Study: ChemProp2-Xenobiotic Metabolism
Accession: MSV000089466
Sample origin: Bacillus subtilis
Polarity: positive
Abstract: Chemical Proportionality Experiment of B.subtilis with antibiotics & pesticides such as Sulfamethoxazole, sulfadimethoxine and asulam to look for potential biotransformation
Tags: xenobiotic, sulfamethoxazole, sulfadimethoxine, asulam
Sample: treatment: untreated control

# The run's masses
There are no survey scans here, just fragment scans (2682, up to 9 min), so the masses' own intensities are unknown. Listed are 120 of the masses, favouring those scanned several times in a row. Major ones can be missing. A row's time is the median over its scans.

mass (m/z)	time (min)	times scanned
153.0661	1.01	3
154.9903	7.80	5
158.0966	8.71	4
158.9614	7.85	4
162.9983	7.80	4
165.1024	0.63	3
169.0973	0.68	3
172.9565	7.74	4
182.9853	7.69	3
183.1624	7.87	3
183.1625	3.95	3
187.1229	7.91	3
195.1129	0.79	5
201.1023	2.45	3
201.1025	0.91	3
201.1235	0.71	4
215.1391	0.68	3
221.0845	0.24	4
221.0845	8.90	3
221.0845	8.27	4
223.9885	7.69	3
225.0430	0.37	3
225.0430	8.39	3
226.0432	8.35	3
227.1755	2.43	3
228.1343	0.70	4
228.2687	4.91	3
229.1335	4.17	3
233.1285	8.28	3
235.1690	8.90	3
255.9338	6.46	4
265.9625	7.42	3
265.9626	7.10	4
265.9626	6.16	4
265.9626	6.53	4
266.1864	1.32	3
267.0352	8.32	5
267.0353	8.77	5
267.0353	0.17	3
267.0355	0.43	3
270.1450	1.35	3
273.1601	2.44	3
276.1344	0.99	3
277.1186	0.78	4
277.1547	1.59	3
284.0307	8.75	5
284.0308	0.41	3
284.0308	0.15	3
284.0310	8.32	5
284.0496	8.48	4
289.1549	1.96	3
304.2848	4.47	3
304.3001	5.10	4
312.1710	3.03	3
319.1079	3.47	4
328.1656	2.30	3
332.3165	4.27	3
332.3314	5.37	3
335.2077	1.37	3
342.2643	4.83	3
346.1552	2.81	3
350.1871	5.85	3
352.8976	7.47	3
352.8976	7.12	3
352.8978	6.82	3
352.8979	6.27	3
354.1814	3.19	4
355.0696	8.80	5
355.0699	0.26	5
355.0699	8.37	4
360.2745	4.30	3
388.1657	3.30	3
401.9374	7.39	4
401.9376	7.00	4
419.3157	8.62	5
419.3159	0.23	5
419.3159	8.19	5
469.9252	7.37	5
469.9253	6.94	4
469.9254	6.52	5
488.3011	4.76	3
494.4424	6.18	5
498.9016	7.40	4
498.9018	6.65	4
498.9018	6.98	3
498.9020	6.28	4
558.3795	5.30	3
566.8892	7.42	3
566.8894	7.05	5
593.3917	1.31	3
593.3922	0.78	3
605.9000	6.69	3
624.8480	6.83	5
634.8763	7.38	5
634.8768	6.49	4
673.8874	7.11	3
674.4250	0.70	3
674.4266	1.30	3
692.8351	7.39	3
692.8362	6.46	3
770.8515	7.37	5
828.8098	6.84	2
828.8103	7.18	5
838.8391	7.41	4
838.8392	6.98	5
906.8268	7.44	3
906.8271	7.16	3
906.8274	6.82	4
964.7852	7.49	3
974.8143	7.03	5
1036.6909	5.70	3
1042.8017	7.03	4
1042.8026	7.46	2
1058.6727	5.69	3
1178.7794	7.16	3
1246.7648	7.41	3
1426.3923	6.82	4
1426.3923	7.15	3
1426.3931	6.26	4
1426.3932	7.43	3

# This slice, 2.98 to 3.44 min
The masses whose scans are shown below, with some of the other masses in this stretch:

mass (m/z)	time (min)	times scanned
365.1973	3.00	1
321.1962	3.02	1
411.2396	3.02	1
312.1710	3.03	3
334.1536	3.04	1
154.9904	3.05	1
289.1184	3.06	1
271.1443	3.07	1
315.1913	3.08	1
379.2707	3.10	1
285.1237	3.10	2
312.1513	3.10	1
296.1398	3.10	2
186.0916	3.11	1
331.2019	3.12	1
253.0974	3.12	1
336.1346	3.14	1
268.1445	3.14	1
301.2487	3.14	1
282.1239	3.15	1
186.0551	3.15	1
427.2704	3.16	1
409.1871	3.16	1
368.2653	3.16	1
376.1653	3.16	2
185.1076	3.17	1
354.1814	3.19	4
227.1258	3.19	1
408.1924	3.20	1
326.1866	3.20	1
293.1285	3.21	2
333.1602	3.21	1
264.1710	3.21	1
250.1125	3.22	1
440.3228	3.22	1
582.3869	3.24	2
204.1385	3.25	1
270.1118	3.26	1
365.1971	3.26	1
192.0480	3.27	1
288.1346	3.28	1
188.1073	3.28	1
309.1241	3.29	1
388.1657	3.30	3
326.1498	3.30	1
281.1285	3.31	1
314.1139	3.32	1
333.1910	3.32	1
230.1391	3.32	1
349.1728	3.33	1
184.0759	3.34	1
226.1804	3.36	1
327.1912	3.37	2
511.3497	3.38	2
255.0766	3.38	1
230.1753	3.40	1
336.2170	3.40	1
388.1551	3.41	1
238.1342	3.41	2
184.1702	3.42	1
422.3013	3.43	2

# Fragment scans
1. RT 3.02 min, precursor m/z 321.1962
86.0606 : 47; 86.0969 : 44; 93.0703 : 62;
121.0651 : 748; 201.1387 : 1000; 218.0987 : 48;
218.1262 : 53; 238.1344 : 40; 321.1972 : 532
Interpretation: The ion is C21H25N2O+. Confidence 0.99.
Fragment ions:
- 86.0606 = C4H8NO+
- 86.0969 = C5H12N+
- 93.0703 = C7H9+
- 121.0651 = C8H9O+
- 201.1387 = C13H17N2+
- 321.1972 = C21H25N2O+ (precursor)

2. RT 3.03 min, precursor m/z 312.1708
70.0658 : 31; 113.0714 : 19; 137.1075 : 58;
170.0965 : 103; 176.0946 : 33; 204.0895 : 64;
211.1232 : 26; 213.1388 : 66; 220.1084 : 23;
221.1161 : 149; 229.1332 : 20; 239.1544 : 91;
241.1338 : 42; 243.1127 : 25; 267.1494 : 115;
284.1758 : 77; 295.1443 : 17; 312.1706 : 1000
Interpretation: The ion is C18H22N3O2+. Confidence 0.98.
Fragment ions:
- 70.0658 = C4H8N+
- 113.0714 = C5H9N2O+
- 137.1075 = C8H13N2+
- 170.0965 = C12H12N+
- 176.0946 = C10H12N2O+•
- 204.0895 = C11H12N2O2+•
- 211.1232 = C14H15N2+
- 213.1388 = C14H17N2+ (C4H5NO2 lost)
- 220.1084 = C11H14N3O2+ (C7H8 lost)
- 221.1161 = C11H15N3O2+•
- 229.1332 = C14H17N2O+ (C4H5NO lost)
- 239.1544 = C16H19N2+ (C2H3NO2 lost)
- 241.1338 = C15H17N2O+ (C3H5NO lost)
- 243.1127 = C14H15N2O2+ (C4H7N lost)
- 267.1494 = C17H19N2O+ (CH3NO lost)
- 284.1758 = C17H22N3O+ (CO lost)
- 295.1443 = C18H19N2O2+ (NH3 lost)
- 312.1706 = C18H22N3O2+ (precursor)

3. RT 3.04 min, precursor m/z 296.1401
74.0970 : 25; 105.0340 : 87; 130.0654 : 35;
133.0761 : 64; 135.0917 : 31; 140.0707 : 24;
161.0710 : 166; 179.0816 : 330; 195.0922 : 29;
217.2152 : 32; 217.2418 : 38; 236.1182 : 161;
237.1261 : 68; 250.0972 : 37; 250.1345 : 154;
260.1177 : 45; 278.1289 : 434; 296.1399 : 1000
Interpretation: Likely formula C17H17N3O2 ([M+H]+, ion C17H18N3O2+). Confidence 0.97.
Fragment ions:
- 105.0340 = C7H5O+
- 130.0654 = C9H8N+
- 133.0761 = C8H9N2+
- 135.0917 = C8H11N2+
- 140.0707 = C7H10NO2+
- 161.0710 = C9H9N2O+
- 179.0816 = C9H11N2O2+
- 195.0922 = C13H11N2+
- 236.1182 = C15H14N3+ (C2H4O2 lost)
- 237.1261 = C15H15N3+•
- 250.0972 = C15H12N3O+ (C2H6O lost)
- 250.1345 = C16H16N3+ (CH2O2 lost)
- 278.1289 = C17H16N3O+ (H2O lost)
- 296.1399 = C17H18N3O2+ (precursor)

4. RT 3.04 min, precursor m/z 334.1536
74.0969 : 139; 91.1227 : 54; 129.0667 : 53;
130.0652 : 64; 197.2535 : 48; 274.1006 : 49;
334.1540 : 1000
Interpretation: The ion is C18H21N3NaO2+. This ion alone may not settle the call. Confidence 0.96.
Fragment ions:
- 74.0969 = C4H12N+
- 129.0667 = C5H9N2O2+
- 130.0652 = C9H8N+
- 334.1540 = C18H21N3NaO2+ (precursor)

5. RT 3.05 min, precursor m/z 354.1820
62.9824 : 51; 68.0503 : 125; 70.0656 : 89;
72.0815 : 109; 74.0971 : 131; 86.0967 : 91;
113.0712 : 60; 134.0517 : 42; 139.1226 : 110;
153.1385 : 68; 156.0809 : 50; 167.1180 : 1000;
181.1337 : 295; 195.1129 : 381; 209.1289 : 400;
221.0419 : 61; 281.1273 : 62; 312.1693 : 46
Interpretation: Best ion formula, uncertain: C20H24N3O3+. Confidence 0.69.
Fragment ions:
- 68.0503 = C4H6N+
- 70.0656 = C4H8N+
- 72.0815 = C4H10N+
- 74.0971 = C4H12N+
- 86.0967 = C5H12N+
- 113.0712 = C5H9N2O+
- 139.1226 = C8H15N2+
- 153.1385 = C9H17N2+
- 156.0809 = C11H10N+
- 167.1180 = C9H15N2O+
- 181.1337 = C10H17N2O+
- 195.1129 = C10H15N2O2+
- 209.1289 = C11H17N2O2+

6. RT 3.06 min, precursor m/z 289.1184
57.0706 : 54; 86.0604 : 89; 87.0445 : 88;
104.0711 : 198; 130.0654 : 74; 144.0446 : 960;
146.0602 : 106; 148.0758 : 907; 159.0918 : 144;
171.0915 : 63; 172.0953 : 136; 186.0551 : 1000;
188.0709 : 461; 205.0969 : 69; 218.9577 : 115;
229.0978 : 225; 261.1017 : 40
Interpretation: Likely formula C15H16N2O4 ([M+H]+, ion C15H17N2O4+). Confidence 0.98.
Fragment ions:
- 57.0706 = C4H9+
- 86.0604 = C4H8NO+
- 87.0445 = C4H7O2+
- 104.0711 = C4H10NO2+
- 130.0654 = C9H8N+
- 144.0446 = C9H6NO+
- 146.0602 = C9H8NO+
- 148.0758 = C9H10NO+
- 159.0918 = C10H11N2+
- 171.0915 = C11H11N2+
- 186.0551 = C11H8NO2+
- 188.0709 = C11H10NO2+
- 205.0969 = C11H13N2O2+ (C4H4O2 lost)
- 229.0978 = C13H13N2O2+ (C2H4O2 lost)

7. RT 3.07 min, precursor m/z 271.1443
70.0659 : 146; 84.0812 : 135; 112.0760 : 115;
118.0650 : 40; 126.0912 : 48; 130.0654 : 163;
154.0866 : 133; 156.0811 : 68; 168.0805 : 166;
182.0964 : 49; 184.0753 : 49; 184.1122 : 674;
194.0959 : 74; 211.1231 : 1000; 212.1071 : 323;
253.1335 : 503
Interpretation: The ion is C16H19N2O2+. Confidence 0.99. Likely class: Indoles and derivatives.
Fragment ions:
- 70.0659 = C4H8N+
- 84.0812 = C5H10N+
- 112.0760 = C6H10NO+
- 118.0650 = C8H8N+
- 126.0912 = C7H12NO+
- 130.0654 = C9H8N+
- 154.0866 = C8H12NO2+
- 156.0811 = C11H10N+
- 168.0805 = C12H10N+
- 182.0964 = C13H12N+ (C3H7NO2 lost)
- 184.0753 = C12H10NO+ (C4H9NO lost)
- 184.1122 = C13H14N+ (C3H5NO2 lost)
- 194.0959 = C14H12N+ (C2H7NO2 lost)
- 211.1231 = C14H15N2+ (C2H4O2 lost)
- 212.1071 = C14H14NO+ (C2H5NO lost)
- 253.1335 = C16H17N2O+ (H2O lost)

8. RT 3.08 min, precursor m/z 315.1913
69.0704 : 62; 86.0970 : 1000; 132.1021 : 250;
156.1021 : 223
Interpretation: Likely formula C15H26N2O5 ([M+H]+, ion C15H27N2O5+). Confidence 0.98. Likely class: Carboxylic acids and derivatives.
Fragment ions:
- 69.0704 = C5H9+
- 86.0970 = C5H12N+
- 132.1021 = C6H14NO2+
- 156.1021 = C8H14NO2+

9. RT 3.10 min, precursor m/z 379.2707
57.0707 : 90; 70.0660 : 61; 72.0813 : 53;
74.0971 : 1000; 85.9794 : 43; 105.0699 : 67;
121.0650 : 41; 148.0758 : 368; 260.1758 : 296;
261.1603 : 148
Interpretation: Small ions: 105.0699 C8H9+, 72.0813 C4H10N+.

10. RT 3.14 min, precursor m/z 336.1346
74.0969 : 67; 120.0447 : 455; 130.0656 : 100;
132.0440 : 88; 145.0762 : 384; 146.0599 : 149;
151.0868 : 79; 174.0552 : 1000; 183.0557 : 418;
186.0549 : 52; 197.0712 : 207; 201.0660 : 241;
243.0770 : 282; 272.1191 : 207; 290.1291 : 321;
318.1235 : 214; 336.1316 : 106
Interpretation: Likely formula C19H17N3O3 ([M+H]+, ion C19H18N3O3+). Confidence 0.79.
Fragment ions:
- 120.0447 = C7H6NO+
- 130.0656 = C9H8N+
- 132.0440 = C8H6NO+
- 145.0762 = C9H9N2+
- 146.0599 = C9H8NO+
- 151.0868 = C8H11N2O+
- 174.0552 = C10H8NO2+
- 183.0557 = C11H7N2O+
- 186.0549 = C11H8NO2+
- 197.0712 = C12H9N2O+
- 201.0660 = C11H9N2O2+
- 243.0770 = C13H11N2O3+ (C6H7N lost)
- 272.1191 = C18H14N3+ (CH2O2 + H2O lost)
- 290.1291 = C18H16N3O+ (CH2O2 lost)
- 318.1235 = C19H16N3O2+ (H2O lost)
- 336.1316 = C19H18N3O3+ (precursor)

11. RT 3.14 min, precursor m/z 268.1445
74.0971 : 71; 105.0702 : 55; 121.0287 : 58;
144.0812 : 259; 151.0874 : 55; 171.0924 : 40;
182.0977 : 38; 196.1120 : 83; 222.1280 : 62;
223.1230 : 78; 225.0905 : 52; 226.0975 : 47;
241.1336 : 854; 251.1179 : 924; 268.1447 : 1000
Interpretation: The ion is C16H18N3O+. Confidence 0.99.
Fragment ions:
- 74.0971 = C4H12N+
- 105.0702 = C8H9+
- 144.0812 = C10H10N+
- 151.0874 = C8H11N2O+
- 171.0924 = C11H11N2+ (C5H7NO lost)
- 182.0977 = C13H12N+ (C3H6N2O lost)
- 196.1120 = C14H14N+ (C2H4N2O lost)
- 223.1230 = C15H15N2+ (CH3NO lost)
- 226.0975 = C13H12N3O+ (C3H6 lost)
- 241.1336 = C15H17N2O+ (HCN lost)
- 251.1179 = C16H15N2O+ (NH3 lost)
- 268.1447 = C16H18N3O+ (precursor)

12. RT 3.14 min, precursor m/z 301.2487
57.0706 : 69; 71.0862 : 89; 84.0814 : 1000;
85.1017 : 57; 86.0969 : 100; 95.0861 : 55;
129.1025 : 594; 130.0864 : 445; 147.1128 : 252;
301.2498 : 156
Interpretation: [M+H]+ of Lys-C10:0 (C16H32N2O3); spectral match. C(CCCCC)CCCC(=O)NC(CCCCN)C(=O)O Ambiguous: C10:0 N-Acyl Lysine (CCCCCCCCCC(=O)NCCCCC(N)C(=O)O) fits too.
Fragment ions:
- 57.0706 = C4H9+
- 71.0862 = C5H11+
- 84.0814 = C5H10N+
- 85.1017 = C6H13+
- 95.0861 = C7H11+
- 129.1025 = C6H13N2O+
- 130.0864 = C6H12NO2+
- 147.1128 = C6H15N2O2+
- 301.2498 = C16H33N2O3+ (precursor)

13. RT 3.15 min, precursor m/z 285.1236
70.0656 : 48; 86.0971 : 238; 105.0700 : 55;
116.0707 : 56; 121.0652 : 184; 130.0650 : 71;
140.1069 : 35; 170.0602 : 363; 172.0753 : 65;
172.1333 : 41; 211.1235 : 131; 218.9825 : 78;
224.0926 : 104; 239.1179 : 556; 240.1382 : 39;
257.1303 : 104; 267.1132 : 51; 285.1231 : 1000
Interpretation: The ion is C16H17N2O3+. Confidence 1.00.
Fragment ions:
- 70.0656 = C4H8N+
- 105.0700 = C8H9+
- 116.0707 = C5H10NO2+
- 121.0652 = C8H9O+
- 130.0650 = C9H8N+
- 170.0602 = C11H8NO+
- 172.0753 = C11H10NO+
- 211.1235 = C14H15N2+ (C2H2O3 lost)
- 239.1179 = C15H15N2O+ (CH2O2 lost)
- 267.1132 = C16H15N2O2+ (H2O lost)
- 285.1231 = C16H17N2O3+ (precursor)

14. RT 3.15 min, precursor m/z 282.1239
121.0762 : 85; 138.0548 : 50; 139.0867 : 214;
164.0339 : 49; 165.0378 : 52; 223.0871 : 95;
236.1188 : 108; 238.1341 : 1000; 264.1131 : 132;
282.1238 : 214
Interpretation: The ion is C16H16N3O2+. Confidence 1.00.
Fragment ions:
- 121.0762 = C7H9N2+
- 138.0548 = C7H8NO2+
- 139.0867 = C7H11N2O+
- 223.0871 = C14H11N2O+ (C2H5NO lost)
- 236.1188 = C15H14N3+ (CH2O2 lost)
- 238.1341 = C15H16N3+ (CO2 lost)
- 264.1131 = C16H14N3O+ (H2O lost)
- 282.1238 = C16H16N3O2+ (precursor)

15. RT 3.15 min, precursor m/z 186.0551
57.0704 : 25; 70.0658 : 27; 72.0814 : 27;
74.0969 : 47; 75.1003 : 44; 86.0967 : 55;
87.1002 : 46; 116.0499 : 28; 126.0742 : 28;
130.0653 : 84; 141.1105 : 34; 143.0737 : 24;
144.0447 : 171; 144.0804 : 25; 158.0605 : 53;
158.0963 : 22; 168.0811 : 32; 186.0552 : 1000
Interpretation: Best ion formula, uncertain: C11H8NO2+.

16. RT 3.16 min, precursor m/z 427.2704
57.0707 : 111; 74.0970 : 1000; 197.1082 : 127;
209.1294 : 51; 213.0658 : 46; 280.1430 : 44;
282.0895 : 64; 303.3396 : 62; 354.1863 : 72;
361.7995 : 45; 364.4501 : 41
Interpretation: Candidate ion formulas, none certain: C24H35N4O3+, score 0.17. Small ions: 74.0970 C4H12N+.

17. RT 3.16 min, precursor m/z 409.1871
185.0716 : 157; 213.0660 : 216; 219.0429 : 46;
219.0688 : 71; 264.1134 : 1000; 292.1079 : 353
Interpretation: Likely formula C22H24N4O4 ([M+H]+, ion C22H25N4O4+). Confidence 0.98.
Fragment ions:
- 185.0716 = C11H9N2O+
- 213.0660 = C12H9N2O2+
- 264.1134 = C16H14N3O+
- 292.1079 = C17H14N3O2+

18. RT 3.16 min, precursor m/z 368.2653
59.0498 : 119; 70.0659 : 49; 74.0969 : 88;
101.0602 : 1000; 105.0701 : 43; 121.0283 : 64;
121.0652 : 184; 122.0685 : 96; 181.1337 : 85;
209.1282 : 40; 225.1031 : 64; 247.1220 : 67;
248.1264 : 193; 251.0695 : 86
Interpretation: Likely formula C17H34O7 ([M+NH4]+, ion C17H38NO7+). Confidence 0.91.
Fragment ions:
- 59.0498 = C3H7O+
- 101.0602 = C5H9O2+
- 105.0701 = C8H9+
- 121.0283 = C7H5O2+
- 121.0652 = C8H9O+

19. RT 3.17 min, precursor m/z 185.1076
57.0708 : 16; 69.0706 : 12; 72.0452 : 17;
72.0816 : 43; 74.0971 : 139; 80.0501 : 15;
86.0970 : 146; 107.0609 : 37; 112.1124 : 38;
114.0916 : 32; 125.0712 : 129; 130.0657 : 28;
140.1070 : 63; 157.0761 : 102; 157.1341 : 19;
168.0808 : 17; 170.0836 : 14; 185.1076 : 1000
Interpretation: Likely formula C12H12N2 ([M+H]+, ion C12H13N2+).

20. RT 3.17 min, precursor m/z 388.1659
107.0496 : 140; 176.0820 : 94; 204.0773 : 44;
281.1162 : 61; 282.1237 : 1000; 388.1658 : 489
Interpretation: Best ion formula, uncertain: C23H22N3O3+. Confidence 0.83.
Fragment ions:
- 107.0496 = C7H7O+
- 176.0820 = C9H10N3O+
- 204.0773 = C10H10N3O2+
- 282.1237 = C16H16N3O2+
- 388.1658 = C23H22N3O3+ (precursor)

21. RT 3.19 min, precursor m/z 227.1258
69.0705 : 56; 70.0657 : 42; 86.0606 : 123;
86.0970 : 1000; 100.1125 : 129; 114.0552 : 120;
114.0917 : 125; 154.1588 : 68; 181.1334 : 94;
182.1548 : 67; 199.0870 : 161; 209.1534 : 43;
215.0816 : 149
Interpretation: Small ions: 86.0970 C5H12N+, 69.0705 C5H9+. Commonly read as 86.0970 (leucine or isoleucine immonium), though other structures fit.

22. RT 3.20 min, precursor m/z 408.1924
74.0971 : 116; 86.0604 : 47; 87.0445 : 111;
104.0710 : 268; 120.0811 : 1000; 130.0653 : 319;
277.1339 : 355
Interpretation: Likely formula C23H25N3O4 ([M+H]+, ion C23H26N3O4+). Confidence 0.96.
Candidates for C23H25N3O4 [M+H]+, with the chance of each:
- O=C(O)CCCNC(=O)C(Cc1ccccc1)NC(=O)Cc1c[nH]c2ccccc12 (in silico), p=0.21
- other, p=0.79
Fragment ions:
- 74.0971 = C4H12N+
- 86.0604 = C4H8NO+
- 87.0445 = C4H7O2+
- 104.0710 = C4H10NO2+
- 120.0811 = C8H10N+
- 130.0653 = C9H8N+
- 277.1339 = C18H17N2O+

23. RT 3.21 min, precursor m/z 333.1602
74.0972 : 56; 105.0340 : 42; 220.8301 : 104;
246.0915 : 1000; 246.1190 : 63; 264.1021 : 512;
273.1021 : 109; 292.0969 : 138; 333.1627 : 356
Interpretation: Likely formula C21H20N2O2 ([M+H]+, ion C21H21N2O2+). Confidence 0.81.
Fragment ions:
- 74.0972 = C4H12N+
- 105.0340 = C7H5O+
- 246.0915 = C17H12NO+ (C4H9NO lost)
- 264.1021 = C17H14NO2+ (C4H7N lost)
- 273.1021 = C18H13N2O+ (C3H8O lost)
- 333.1627 = C21H21N2O2+ (precursor)

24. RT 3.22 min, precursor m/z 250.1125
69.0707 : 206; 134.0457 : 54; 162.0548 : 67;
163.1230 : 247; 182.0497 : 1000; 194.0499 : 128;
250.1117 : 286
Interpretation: Tentatively N-(3-methylbut-2-enyl)-2-methylsulfanyl-7H-purin-6-amine, CSc1nc(NCC=C(C)C)c2[nH]cnc2n1 (C11H15N5S, [M+H]+). Confidence 0.60.
Candidates for C11H15N5S [M+H]+, with the chance of each:
- N-(3-methylbut-2-enyl)-2-methylsulfanyl-7H-purin-6-amine, CSc1nc(NCC=C(C)C)c2[nH]cnc2n1, p=0.60
- other, p=0.40
Fragment ions:
- 69.0707 = C5H9+
- 134.0457 = C5H4N5+
- 163.1230 = C10H15N2+ (CHN3S lost)
- 182.0497 = C6H8N5S+ (C5H8 lost)
- 194.0499 = C7H8N5S+ (C4H8 lost)
- 250.1117 = C11H16N5S+ (precursor)

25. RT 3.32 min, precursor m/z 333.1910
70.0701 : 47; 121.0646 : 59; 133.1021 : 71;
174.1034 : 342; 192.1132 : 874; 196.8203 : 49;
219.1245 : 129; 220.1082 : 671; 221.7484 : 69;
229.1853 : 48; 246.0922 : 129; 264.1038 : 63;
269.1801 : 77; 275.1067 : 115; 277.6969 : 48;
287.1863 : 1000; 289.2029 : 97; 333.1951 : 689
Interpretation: Mass differences fit CH2O2 to 287.1863. Small ions: 174.1034 C10H12N3+.

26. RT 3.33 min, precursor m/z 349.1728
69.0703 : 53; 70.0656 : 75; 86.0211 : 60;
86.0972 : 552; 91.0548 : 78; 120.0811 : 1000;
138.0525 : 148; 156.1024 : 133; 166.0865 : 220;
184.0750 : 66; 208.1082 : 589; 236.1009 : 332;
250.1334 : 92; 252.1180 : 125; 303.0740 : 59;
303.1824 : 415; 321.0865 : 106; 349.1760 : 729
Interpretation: Likely formula C16H26N2O5 ([M+Na]+, ion C16H26N2NaO5+). This ion alone may not settle the call. Confidence 0.84.
Fragment ions:
- 69.0703 = C5H9+
- 70.0656 = C4H8N+
- 86.0211 = CH5NNaO2+
- 86.0972 = C5H12N+
- 91.0548 = C7H7+
- 120.0811 = C8H10N+
- 138.0525 = C5H9NNaO2+
- 156.1024 = C8H14NO2+
- 166.0865 = C9H12NO2+
- 349.1760 = C16H26N2NaO5+ (precursor)

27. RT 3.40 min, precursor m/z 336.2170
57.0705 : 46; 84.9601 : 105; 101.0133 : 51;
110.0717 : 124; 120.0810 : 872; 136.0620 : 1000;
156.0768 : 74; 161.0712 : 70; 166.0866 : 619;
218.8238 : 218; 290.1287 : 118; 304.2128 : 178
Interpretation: Best ion formula, uncertain: C19H30NO4+.

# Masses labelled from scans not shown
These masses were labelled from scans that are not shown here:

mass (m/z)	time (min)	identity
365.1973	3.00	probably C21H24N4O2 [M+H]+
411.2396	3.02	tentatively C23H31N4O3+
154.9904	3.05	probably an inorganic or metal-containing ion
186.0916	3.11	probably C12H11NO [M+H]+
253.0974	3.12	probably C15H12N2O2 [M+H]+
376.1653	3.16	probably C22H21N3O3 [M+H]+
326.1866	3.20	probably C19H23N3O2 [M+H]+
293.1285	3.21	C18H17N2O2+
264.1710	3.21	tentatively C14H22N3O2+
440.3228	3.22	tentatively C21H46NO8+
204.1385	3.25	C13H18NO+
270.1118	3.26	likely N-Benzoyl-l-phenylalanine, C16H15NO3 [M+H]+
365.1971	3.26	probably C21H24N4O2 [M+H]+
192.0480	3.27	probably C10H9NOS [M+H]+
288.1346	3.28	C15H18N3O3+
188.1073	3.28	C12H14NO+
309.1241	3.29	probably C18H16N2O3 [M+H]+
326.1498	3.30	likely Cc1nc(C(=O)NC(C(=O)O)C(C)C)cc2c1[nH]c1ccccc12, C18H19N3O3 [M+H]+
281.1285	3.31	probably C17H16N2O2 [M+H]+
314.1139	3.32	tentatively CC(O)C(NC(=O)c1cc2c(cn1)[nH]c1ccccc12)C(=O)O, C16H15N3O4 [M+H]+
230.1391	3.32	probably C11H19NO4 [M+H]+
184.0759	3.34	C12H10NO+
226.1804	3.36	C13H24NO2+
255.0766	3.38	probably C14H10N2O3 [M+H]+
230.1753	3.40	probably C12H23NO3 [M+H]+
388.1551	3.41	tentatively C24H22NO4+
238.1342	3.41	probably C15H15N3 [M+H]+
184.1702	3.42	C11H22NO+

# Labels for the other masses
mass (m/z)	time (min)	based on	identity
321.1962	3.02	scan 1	C21H25N2O+
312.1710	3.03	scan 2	C18H22N3O2+
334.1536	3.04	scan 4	probably C18H21N3NaO2+
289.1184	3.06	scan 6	probably C15H16N2O4 [M+H]+
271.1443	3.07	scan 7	C16H19N2O2+
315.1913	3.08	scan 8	probably C15H26N2O5 [M+H]+
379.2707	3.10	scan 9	unassigned
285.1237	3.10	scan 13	C16H17N2O3+
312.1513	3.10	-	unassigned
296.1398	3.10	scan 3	probably C17H17N3O2 [M+H]+
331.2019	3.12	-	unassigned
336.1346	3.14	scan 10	probably C19H17N3O3 [M+H]+
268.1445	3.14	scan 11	C16H18N3O+
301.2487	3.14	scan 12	putatively Lys-C10:0 or an isomer, C16H32N2O3 [M+H]+
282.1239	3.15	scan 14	C16H16N3O2+
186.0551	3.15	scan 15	tentatively C11H8NO2+
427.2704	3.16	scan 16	unassigned
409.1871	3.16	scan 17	probably C22H24N4O4 [M+H]+
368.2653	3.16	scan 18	probably C17H34O7 [M+NH4]+
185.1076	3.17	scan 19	probably C12H12N2 [M+H]+
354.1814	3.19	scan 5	tentatively C20H24N3O3+
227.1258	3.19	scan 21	unassigned
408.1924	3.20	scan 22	probably C23H25N3O4 [M+H]+
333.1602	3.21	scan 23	probably C21H20N2O2 [M+H]+
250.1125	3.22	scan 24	tentatively N-(3-methylbut-2-enyl)-2-methylsulfanyl-7H-purin-6-amine, C11H15N5S [M+H]+
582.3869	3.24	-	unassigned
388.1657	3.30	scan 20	tentatively C23H22N3O3+
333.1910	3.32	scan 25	unassigned
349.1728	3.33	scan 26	probably C16H26N2O5 [M+Na]+
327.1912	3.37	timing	probably [M+H]+ of the molecule that gives 349.1728 (C16H26N2O5)
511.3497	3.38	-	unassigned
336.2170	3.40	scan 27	tentatively C19H30NO4+
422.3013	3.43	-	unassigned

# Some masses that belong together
- At 3.33 min, 2 masses probably come from one molecule, C16H26N2O5: 349.1728 [M+Na]+ and 327.1912 [M+H]+.